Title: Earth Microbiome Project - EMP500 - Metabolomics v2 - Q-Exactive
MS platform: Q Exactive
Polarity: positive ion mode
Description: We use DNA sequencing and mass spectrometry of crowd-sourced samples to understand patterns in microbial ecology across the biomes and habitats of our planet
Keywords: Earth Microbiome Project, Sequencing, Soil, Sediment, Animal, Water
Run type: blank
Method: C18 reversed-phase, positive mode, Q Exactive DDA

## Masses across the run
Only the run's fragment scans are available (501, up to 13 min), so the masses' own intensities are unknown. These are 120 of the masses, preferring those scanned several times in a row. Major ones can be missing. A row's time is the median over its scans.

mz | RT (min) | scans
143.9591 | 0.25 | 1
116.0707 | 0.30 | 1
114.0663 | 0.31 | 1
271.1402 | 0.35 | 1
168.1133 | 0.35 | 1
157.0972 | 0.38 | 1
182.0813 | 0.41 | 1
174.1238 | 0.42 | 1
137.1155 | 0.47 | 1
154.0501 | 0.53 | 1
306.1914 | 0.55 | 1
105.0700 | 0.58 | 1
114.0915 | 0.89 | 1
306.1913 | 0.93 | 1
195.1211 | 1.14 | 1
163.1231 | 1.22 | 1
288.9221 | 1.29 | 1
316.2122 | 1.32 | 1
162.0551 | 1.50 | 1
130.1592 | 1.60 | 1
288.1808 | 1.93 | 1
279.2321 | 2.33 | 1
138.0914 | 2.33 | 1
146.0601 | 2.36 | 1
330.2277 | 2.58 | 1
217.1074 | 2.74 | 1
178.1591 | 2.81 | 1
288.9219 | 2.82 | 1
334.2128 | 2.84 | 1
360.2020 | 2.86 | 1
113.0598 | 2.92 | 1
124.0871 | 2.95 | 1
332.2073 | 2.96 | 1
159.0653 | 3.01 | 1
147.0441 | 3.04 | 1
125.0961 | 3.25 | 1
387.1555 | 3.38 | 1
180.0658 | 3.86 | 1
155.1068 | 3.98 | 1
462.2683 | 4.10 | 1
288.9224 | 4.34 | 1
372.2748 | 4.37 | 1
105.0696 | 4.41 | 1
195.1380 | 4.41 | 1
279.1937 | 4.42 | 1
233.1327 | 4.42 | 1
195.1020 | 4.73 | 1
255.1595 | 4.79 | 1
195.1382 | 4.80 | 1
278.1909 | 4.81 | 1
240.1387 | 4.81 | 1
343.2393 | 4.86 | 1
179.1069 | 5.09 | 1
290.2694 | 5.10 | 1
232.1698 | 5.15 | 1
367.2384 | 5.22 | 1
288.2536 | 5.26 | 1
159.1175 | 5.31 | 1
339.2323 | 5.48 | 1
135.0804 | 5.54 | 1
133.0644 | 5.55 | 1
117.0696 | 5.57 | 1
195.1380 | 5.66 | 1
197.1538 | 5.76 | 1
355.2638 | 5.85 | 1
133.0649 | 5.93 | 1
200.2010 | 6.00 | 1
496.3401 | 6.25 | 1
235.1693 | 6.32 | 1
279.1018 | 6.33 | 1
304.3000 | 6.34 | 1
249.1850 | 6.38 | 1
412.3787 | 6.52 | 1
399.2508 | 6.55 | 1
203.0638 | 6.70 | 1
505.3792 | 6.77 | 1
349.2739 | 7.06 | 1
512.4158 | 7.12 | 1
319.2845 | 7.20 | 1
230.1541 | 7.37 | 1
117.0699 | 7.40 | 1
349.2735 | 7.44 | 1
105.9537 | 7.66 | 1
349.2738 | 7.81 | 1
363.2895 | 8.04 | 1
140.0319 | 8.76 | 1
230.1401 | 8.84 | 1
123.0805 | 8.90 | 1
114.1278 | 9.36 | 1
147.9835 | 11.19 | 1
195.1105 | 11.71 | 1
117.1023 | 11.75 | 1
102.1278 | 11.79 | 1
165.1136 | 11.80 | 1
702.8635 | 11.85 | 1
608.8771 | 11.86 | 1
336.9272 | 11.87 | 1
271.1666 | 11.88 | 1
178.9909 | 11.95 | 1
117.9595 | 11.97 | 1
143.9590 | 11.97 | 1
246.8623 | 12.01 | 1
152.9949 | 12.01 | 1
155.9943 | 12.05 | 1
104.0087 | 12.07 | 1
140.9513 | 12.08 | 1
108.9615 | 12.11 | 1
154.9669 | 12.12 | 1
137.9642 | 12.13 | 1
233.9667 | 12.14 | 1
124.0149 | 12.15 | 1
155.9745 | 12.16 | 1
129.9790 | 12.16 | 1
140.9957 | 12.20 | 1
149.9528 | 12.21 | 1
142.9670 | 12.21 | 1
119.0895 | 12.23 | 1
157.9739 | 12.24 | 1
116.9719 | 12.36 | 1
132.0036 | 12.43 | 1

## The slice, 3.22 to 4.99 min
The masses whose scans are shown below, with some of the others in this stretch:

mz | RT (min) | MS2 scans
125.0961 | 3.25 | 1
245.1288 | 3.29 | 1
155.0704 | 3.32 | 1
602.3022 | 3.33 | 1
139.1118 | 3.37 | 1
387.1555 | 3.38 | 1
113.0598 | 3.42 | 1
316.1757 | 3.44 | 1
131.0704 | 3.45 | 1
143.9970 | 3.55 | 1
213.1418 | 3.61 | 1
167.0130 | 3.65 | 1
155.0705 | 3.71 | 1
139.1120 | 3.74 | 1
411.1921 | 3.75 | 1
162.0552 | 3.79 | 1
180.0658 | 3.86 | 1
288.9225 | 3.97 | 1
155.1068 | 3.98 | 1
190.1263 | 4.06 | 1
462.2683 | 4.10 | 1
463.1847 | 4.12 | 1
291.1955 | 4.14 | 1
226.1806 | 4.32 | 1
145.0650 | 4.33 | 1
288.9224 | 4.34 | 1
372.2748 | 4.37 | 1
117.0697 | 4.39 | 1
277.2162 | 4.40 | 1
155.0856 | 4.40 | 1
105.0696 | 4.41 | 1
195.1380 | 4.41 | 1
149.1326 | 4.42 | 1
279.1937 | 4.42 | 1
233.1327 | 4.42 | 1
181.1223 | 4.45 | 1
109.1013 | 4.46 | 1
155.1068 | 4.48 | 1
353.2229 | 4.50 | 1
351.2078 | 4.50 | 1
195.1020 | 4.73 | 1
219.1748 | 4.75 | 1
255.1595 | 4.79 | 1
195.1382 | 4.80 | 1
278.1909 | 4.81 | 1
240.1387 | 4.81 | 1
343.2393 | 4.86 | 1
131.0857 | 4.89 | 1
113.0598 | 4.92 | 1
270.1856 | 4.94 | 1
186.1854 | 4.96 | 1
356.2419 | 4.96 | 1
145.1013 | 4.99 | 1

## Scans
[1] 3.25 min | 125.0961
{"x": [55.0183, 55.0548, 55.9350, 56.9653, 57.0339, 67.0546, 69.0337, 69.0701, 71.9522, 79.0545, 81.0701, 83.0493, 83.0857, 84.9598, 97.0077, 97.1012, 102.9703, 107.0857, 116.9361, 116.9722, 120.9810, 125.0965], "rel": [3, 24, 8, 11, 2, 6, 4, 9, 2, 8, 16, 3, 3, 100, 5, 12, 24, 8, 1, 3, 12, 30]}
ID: Ion C8H13O+, likely [M+H]+ of C8H12O; structure open. Some main peaks are unassigned, so the spectrum may be mixed.

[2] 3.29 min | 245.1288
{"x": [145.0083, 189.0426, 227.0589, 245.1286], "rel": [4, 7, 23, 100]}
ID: Ion formula probably C14H17N2O2+.

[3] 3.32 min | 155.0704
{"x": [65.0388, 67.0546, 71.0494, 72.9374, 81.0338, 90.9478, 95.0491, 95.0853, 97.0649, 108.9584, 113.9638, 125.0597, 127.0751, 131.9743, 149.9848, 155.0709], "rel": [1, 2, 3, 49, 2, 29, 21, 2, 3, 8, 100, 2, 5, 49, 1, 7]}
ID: Composition C8H11O3+; not identified further. Some main peaks are unassigned, so the spectrum may be mixed.

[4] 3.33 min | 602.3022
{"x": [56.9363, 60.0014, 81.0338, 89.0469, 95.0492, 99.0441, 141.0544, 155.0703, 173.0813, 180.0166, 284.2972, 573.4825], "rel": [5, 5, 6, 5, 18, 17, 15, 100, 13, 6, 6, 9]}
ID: Ion C25H48NO15+, likely [M+NH4]+ of C25H44O15; structure open.
Assigned peaks:
  173.0813 C8H13O4+
  155.0703 C8H11O3+
  141.0544 C7H9O3+
  99.0441 C5H7O2+
  95.0492 C6H7O+
  81.0338 C5H5O+

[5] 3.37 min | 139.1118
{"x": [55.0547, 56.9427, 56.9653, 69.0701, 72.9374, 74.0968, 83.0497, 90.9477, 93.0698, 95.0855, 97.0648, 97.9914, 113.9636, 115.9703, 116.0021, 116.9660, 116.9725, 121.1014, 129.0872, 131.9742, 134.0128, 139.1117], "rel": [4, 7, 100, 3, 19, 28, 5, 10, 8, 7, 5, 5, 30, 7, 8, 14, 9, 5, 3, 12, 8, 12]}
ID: Composition C9H15O+; not identified further. A better scan would help confirm this. Some main peaks are unassigned, so the spectrum may be mixed.

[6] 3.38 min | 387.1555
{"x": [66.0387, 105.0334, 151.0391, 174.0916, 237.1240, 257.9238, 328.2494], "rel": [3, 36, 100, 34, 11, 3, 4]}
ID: Ion C20H23N2O6+, likely [M+H]+ of C20H22N2O6; structure open.
Assigned peaks:
  237.1240 C12H17N2O3+
  174.0916 C11H12NO+
  151.0391 C8H7O3+
  105.0334 C7H5O+

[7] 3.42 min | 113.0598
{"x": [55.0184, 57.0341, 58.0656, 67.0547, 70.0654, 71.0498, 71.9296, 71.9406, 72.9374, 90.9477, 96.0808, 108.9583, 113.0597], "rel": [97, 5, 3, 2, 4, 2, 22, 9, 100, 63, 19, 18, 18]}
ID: Composition C6H9O2+; not identified further. A better scan would help confirm this. Some main peaks are unassigned, so the spectrum may be mixed.

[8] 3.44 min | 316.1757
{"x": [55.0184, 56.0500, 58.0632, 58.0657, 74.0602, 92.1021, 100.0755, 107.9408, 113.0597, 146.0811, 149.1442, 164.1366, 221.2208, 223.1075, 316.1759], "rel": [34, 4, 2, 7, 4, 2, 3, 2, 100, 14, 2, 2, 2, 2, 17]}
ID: Ion formula probably C15H26NO6+.
Assigned peaks:
  316.1759 precursor
  146.0811 C6H12NO3+
  113.0597 C6H9O2+
  58.0657 C3H8N+
  55.0184 C3H3O+

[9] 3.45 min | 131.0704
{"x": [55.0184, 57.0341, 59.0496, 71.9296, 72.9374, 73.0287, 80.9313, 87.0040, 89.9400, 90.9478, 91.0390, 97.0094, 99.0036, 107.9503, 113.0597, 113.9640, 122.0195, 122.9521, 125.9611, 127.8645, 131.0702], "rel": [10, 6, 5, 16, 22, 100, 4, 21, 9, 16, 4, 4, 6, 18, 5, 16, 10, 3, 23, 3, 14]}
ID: Ion formula probably C6H11O3+. Some main peaks are unassigned, so the spectrum may be mixed.

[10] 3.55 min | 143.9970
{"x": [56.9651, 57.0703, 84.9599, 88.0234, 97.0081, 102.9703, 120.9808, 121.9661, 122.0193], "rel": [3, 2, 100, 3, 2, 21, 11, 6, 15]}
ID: Likely inorganic or metal-containing ion.

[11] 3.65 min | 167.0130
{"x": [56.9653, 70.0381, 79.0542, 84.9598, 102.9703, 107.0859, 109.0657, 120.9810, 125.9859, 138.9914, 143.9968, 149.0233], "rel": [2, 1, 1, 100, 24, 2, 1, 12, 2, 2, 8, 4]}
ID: Likely inorganic or metal-containing ion.

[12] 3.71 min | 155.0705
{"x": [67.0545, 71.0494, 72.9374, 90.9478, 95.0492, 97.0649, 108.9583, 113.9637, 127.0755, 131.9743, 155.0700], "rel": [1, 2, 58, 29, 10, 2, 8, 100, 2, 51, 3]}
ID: Composition C8H11O3+; not identified further. Some main peaks are unassigned, so the spectrum may be mixed.

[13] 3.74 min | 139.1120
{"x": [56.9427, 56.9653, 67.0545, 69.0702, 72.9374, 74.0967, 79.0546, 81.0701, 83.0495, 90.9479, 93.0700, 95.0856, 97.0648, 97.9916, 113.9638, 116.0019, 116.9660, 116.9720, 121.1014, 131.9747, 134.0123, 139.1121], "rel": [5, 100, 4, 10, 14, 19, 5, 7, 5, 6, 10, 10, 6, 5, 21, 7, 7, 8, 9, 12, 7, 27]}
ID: Composition C9H15O+; not identified further. Some main peaks are unassigned, so the spectrum may be mixed.

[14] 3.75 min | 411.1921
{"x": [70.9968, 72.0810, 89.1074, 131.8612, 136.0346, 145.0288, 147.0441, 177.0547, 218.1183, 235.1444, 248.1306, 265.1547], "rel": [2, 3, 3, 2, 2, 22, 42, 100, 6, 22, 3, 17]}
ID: Likely COc1cc(C=CC(=O)NCCCCNC(=O)C=Cc2ccc(O)cc2)ccc1O (C23H26N2O5, [M+H]+). Likely class: Cinnamic acids and derivatives.
Ranked candidates for C23H26N2O5 [M+H]+:
  COc1cc(C=CC(=O)NCCCCNC(=O)C=Cc2ccc(O)cc2)ccc1O, p=0.72
  Coumaroyl feruloylputrescine, COc1cc(C=CC(=O)N(CCCCN)C(=O)C=Cc2ccc(O)cc2)ccc1O, p=0.04
  none of these, p=0.24
Assigned peaks:
  265.1547 C14H21N2O3+
  235.1444 C13H19N2O2+ (*NCCCCNC(=O)C=Cc1ccc(O)cc1)
  218.1183 C13H16NO2+ (*CCCCNC(=O)C=Cc1ccc(O)cc1)
  177.0547 C10H9O3+ feruloyl acylium
  147.0441 C9H7O2+ coumaroyl acylium
  145.0288 C9H5O2+

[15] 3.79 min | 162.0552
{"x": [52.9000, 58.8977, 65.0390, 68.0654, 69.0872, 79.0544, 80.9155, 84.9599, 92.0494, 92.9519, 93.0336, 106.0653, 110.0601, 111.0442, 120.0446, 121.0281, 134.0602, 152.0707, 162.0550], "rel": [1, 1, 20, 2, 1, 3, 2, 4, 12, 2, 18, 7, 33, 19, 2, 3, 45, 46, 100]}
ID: Composition C9H8NO2+; not identified further.
Assigned peaks:
  162.0550 precursor
  134.0602 C8H8NO+ (loss of CO)
  121.0281 C7H5O2+ (loss of C2H3N)
  106.0653 C7H8N+ (loss of C2O2)
  93.0336 C6H5O+ (loss of C3H3NO)
  92.0494 C6H6N+ (loss of C3H2O2)
  79.0544 C6H7+ (loss of C3HNO2)
  65.0390 C5H5+ (loss of C4H3NO2)

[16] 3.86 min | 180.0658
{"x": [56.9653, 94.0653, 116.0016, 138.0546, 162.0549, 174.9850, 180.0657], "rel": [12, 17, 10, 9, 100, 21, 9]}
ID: Ion C9H10NO3+, likely [M+H]+ of C9H9NO3; structure open.
Ranked candidates for C9H9NO3 [M+H]+:
  3-acetamidobenzoic acid, CC(=O)Nc1cccc(C(=O)O)c1, p=0.52
  none of these, p=0.48
Assigned peaks:
  180.0657 precursor
  162.0549 C9H8NO2+ (loss of H2O)
  138.0546 C7H8NO2+ (loss of C2H2O)
  94.0653 C6H8N+ (loss of C3H2O3)

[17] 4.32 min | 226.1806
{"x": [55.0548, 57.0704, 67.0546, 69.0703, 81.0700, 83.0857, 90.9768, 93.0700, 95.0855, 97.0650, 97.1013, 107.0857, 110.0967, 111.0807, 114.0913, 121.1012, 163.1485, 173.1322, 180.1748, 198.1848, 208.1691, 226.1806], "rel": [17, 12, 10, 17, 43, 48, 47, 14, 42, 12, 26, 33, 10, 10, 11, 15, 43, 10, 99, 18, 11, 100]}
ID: Composition C13H24NO2+; not identified further.
Assigned peaks:
  226.1806 precursor
  208.1691 C13H22NO+ (loss of H2O)
  198.1848 C12H24NO+ (loss of CO)
  180.1748 C12H22N+ (loss of CH2O2)
  173.1322 C13H17+ (loss of 2 H2O + NH3)
  163.1485 C12H19+ (loss of CH5NO2)
  121.1012 C9H13+
  114.0913 C6H12NO+
  111.0807 C7H11O+
  110.0967 C7H12N+
  107.0857 C8H11+
  97.1013 C7H13+
  97.0650 C6H9O+
  95.0855 C7H11+
  93.0700 C7H9+
  83.0857 C6H11+
  81.0700 C6H9+
  69.0703 C5H9+
  67.0546 C5H7+
  57.0704 C4H9+
  55.0548 C4H7+

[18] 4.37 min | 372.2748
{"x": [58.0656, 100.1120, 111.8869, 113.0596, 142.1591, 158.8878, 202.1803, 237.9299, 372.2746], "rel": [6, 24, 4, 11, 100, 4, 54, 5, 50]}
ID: Ion formula probably C20H38NO5+.
Assigned peaks:
  372.2746 precursor
  202.1803 C11H24NO2+
  142.1591 C9H20N+
  113.0596 C6H9O2+
  100.1120 C6H14N+
  58.0656 C3H8N+

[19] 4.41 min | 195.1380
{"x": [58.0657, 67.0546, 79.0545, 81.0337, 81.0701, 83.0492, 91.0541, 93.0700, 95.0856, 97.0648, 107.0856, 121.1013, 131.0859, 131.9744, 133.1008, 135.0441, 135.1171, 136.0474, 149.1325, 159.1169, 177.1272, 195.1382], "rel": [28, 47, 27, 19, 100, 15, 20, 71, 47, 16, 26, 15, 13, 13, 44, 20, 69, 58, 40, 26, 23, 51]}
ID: Composition C12H19O2+; not identified further.
Assigned peaks:
  195.1382 precursor
  177.1272 C12H17O+ (loss of H2O)
  159.1169 C12H15+ (loss of 2 H2O)
  149.1325 C11H17+ (loss of CH2O2)
  135.1171 C10H15+ (loss of C2H4O2)
  133.1008 C10H13+ (loss of C2H6O2)
  131.0859 C10H11+
  121.1013 C9H13+ (loss of C3H6O2)
  107.0856 C8H11+ (loss of C4H8O2)
  97.0648 C6H9O+ (loss of C6H10O)
  95.0856 C7H11+
  93.0700 C7H9+
  91.0541 C7H7+
  83.0492 C5H7O+
  81.0701 C6H9+
  81.0337 C5H5O+
  79.0545 C6H7+
  67.0546 C5H7+

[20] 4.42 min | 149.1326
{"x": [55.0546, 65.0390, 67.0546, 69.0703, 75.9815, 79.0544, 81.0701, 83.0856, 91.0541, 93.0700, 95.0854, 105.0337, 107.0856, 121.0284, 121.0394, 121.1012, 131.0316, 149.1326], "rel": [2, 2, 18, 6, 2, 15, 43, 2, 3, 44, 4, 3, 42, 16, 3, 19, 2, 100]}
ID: Composition C11H17+; not identified further.
Assigned peaks:
  149.1326 precursor
  121.1012 C9H13+ (loss of C2H4)
  107.0856 C8H11+ (loss of C3H6)
  95.0854 C7H11+ (loss of C4H6)
  93.0700 C7H9+ (loss of C4H8)
  91.0541 C7H7+ (loss of C4H10)
  83.0856 C6H11+ (loss of C5H6)
  81.0701 C6H9+ (loss of C5H8)
  79.0544 C6H7+ (loss of C5H10)
  69.0703 C5H9+ (loss of C6H8)
  67.0546 C5H7+ (loss of C6H10)
  65.0390 C5H5+ (loss of C6H12)
  55.0546 C4H7+ (loss of C7H10)

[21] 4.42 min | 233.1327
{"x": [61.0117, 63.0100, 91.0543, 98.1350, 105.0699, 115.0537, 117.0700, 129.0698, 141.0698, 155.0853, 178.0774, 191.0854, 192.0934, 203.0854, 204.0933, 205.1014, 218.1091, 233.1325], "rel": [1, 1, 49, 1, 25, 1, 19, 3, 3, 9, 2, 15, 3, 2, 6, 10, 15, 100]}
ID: Composition C18H17+; not identified further.
Assigned peaks:
  233.1325 precursor
  218.1091 C17H14+•
  205.1014 C16H13+ (loss of C2H4)
  204.0933 C16H12+•
  203.0854 C16H11+ (loss of C2H6)
  191.0854 C15H11+ (loss of C3H6)
  155.0853 C12H11+ (loss of C6H6)
  141.0698 C11H9+ (loss of C7H8)
  129.0698 C10H9+
  117.0700 C9H9+
  105.0699 C8H9+
  91.0543 C7H7+

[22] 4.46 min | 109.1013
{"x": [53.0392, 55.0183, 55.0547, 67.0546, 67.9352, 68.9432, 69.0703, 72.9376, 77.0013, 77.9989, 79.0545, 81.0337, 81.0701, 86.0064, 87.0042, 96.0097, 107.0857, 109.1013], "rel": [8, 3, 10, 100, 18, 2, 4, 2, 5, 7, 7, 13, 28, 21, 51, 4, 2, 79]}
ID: Composition C8H13+; not identified further.
Assigned peaks:
  109.1013 precursor
  81.0701 C6H9+ (loss of C2H4)
  79.0545 C6H7+ (loss of C2H6)
  69.0703 C5H9+ (loss of C3H4)
  67.0546 C5H7+ (loss of C3H6)
  55.0547 C4H7+ (loss of C4H6)
  53.0392 C4H5+ (loss of C4H8)

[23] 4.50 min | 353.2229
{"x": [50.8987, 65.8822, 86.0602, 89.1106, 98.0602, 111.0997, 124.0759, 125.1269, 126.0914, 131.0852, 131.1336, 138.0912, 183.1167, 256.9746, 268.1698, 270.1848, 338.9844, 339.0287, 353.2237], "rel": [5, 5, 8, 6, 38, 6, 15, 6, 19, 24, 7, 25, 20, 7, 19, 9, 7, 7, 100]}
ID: Composition C22H29N2O2+; not identified further.
Assigned peaks:
  353.2237 precursor
  270.1848 C18H24NO+ (loss of C4H5NO)
  268.1698 C18H22NO+ (loss of C4H7NO)
  183.1167 C14H15+
  138.0912 C8H12NO+
  131.0852 C10H11+
  126.0914 C7H12NO+
  124.0759 C7H10NO+
  98.0602 C5H8NO+
  86.0602 C4H8NO+

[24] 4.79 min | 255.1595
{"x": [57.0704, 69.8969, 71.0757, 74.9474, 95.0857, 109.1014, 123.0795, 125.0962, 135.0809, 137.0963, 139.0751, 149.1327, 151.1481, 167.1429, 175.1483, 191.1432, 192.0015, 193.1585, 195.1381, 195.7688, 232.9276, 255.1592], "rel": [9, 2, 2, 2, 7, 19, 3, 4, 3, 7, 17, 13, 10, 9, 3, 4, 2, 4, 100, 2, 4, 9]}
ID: Ion C14H23O4+, likely [M+H]+ of C14H22O4; structure open.
Assigned peaks:
  255.1592 precursor
  195.1381 C12H19O2+ (loss of C2H4O2)
  167.1429 C11H19O+ (loss of C3H4O3)
  151.1481 C11H19+
  149.1327 C11H17+
  139.0751 C8H11O2+
  137.0963 C9H13O+
  109.1014 C8H13+
  95.0857 C7H11+
  57.0704 C4H9+

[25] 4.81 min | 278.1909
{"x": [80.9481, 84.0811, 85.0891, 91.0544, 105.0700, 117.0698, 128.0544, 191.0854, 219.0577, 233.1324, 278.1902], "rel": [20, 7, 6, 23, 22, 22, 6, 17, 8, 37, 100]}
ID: Composition C20H24N+; not identified further.
Assigned peaks:
  278.1902 precursor
  233.1324 C18H17+ (loss of C2H7N)
  191.0854 C15H11+ (loss of C5H13N)
  117.0698 C9H9+
  105.0700 C8H9+
  91.0544 C7H7+
  84.0811 C5H10N+

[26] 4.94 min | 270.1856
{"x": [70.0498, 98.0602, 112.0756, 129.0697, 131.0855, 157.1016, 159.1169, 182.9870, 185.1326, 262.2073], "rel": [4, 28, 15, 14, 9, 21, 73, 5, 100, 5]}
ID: Ion C18H24NO+, likely [M+H]+ of C18H23NO; structure open.
Ranked candidates for C18H23NO [M+H]+:
  CC1C2Cc3ccccc3C1(C)CCN2C(=O)C1CC1, p=0.50
  Cc1cccc2c1C1(C)CCN3C(=O)CCC3C1CC2, p=0.03
  Cc1ccc2c(c1)C1(C)CCN3C(=O)CCC3C1CC2, p=0.03
  none of these, p=0.44
Assigned peaks:
  185.1326 C14H17+ (loss of C4H7NO)
  159.1169 C12H15+
  157.1016 C12H13+
  131.0855 C10H11+
  129.0697 C10H9+
  112.0756 C6H10NO+
  98.0602 C5H8NO+

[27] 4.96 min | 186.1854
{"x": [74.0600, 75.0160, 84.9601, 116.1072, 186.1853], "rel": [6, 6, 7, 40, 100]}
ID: Ion C11H24NO+, likely [M+H]+ of C11H23NO; structure open.
Ranked candidates for C11H23NO [M+H]+:
  N-(3-methylbutyl)hexanamide, CCCCCC(=O)NCCC(C)C (in silico), p=0.06
  4-methyl-N-pentylpentanamide, CCCCCNC(=O)CCC(C)C, p=0.06
  N-isopentyl-4-methylpentanamide, CC(C)CCNC(=O)CCC(C)C, p=0.04
  none of these, p=0.84
Assigned peaks:
  186.1853 precursor
  116.1072 C6H14NO+ (loss of C5H10)
  74.0600 C3H8NO+

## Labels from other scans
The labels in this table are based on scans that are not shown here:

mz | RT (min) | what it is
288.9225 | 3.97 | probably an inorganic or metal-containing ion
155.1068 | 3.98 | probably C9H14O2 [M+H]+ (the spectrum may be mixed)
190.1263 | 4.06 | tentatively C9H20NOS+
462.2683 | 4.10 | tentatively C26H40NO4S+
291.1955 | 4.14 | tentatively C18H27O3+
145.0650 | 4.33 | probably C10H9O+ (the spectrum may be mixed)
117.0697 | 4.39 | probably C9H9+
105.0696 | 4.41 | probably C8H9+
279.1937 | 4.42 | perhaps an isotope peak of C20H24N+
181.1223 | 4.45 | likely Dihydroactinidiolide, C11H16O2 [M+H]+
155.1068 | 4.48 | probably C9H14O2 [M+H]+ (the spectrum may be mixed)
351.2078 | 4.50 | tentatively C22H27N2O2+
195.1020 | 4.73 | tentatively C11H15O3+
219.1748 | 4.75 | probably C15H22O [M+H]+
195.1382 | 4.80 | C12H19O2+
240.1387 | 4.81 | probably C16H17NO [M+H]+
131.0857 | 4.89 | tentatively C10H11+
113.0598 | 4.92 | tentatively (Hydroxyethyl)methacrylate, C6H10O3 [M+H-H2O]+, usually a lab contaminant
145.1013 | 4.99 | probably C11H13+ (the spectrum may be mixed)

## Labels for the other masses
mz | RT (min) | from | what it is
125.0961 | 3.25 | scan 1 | probably C8H12O [M+H]+ (the spectrum may be mixed)
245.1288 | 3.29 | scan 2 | tentatively C14H17N2O2+
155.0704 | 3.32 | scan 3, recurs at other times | probably C8H11O3+ (the spectrum may be mixed) (perhaps background, or a peak's tail)
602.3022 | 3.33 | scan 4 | probably C25H44O15 [M+NH4]+
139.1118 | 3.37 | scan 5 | probably C9H15O+ (the spectrum may be mixed)
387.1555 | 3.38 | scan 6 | probably C20H22N2O6 [M+H]+
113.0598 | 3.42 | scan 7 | probably C6H9O2+ (the spectrum may be mixed)
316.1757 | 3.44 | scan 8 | tentatively C15H26NO6+
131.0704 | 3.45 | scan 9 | tentatively C6H11O3+ (the spectrum may be mixed)
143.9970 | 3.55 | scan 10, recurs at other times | probably an inorganic or metal-containing ion (perhaps background, or a peak's tail)
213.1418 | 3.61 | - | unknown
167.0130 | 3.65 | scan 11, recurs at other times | probably an inorganic or metal-containing ion (perhaps background, or a peak's tail)
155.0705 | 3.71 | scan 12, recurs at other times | probably C8H11O3+ (the spectrum may be mixed) (perhaps background, or a peak's tail)
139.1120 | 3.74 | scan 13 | probably C9H15O+ (the spectrum may be mixed)
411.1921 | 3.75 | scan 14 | likely COc1cc(C=CC(=O)NCCCCNC(=O)C=Cc2ccc(O)cc2)ccc1O, C23H26N2O5 [M+H]+
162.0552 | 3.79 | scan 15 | C9H8NO2+
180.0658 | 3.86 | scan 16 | probably C9H9NO3 [M+H]+
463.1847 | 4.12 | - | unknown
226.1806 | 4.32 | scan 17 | C13H24NO2+
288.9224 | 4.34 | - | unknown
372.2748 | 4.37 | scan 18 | tentatively C20H38NO5+
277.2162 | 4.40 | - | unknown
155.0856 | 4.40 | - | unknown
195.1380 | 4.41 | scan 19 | C12H19O2+
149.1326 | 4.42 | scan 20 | C11H17+
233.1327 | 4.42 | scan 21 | C18H17+
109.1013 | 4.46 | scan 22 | C8H13+
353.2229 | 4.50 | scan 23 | C22H29N2O2+
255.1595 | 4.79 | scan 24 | probably C14H22O4 [M+H]+
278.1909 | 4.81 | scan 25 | C20H24N+
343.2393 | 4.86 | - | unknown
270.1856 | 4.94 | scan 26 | probably C18H23NO [M+H]+
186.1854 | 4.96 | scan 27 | probably C11H23NO [M+H]+
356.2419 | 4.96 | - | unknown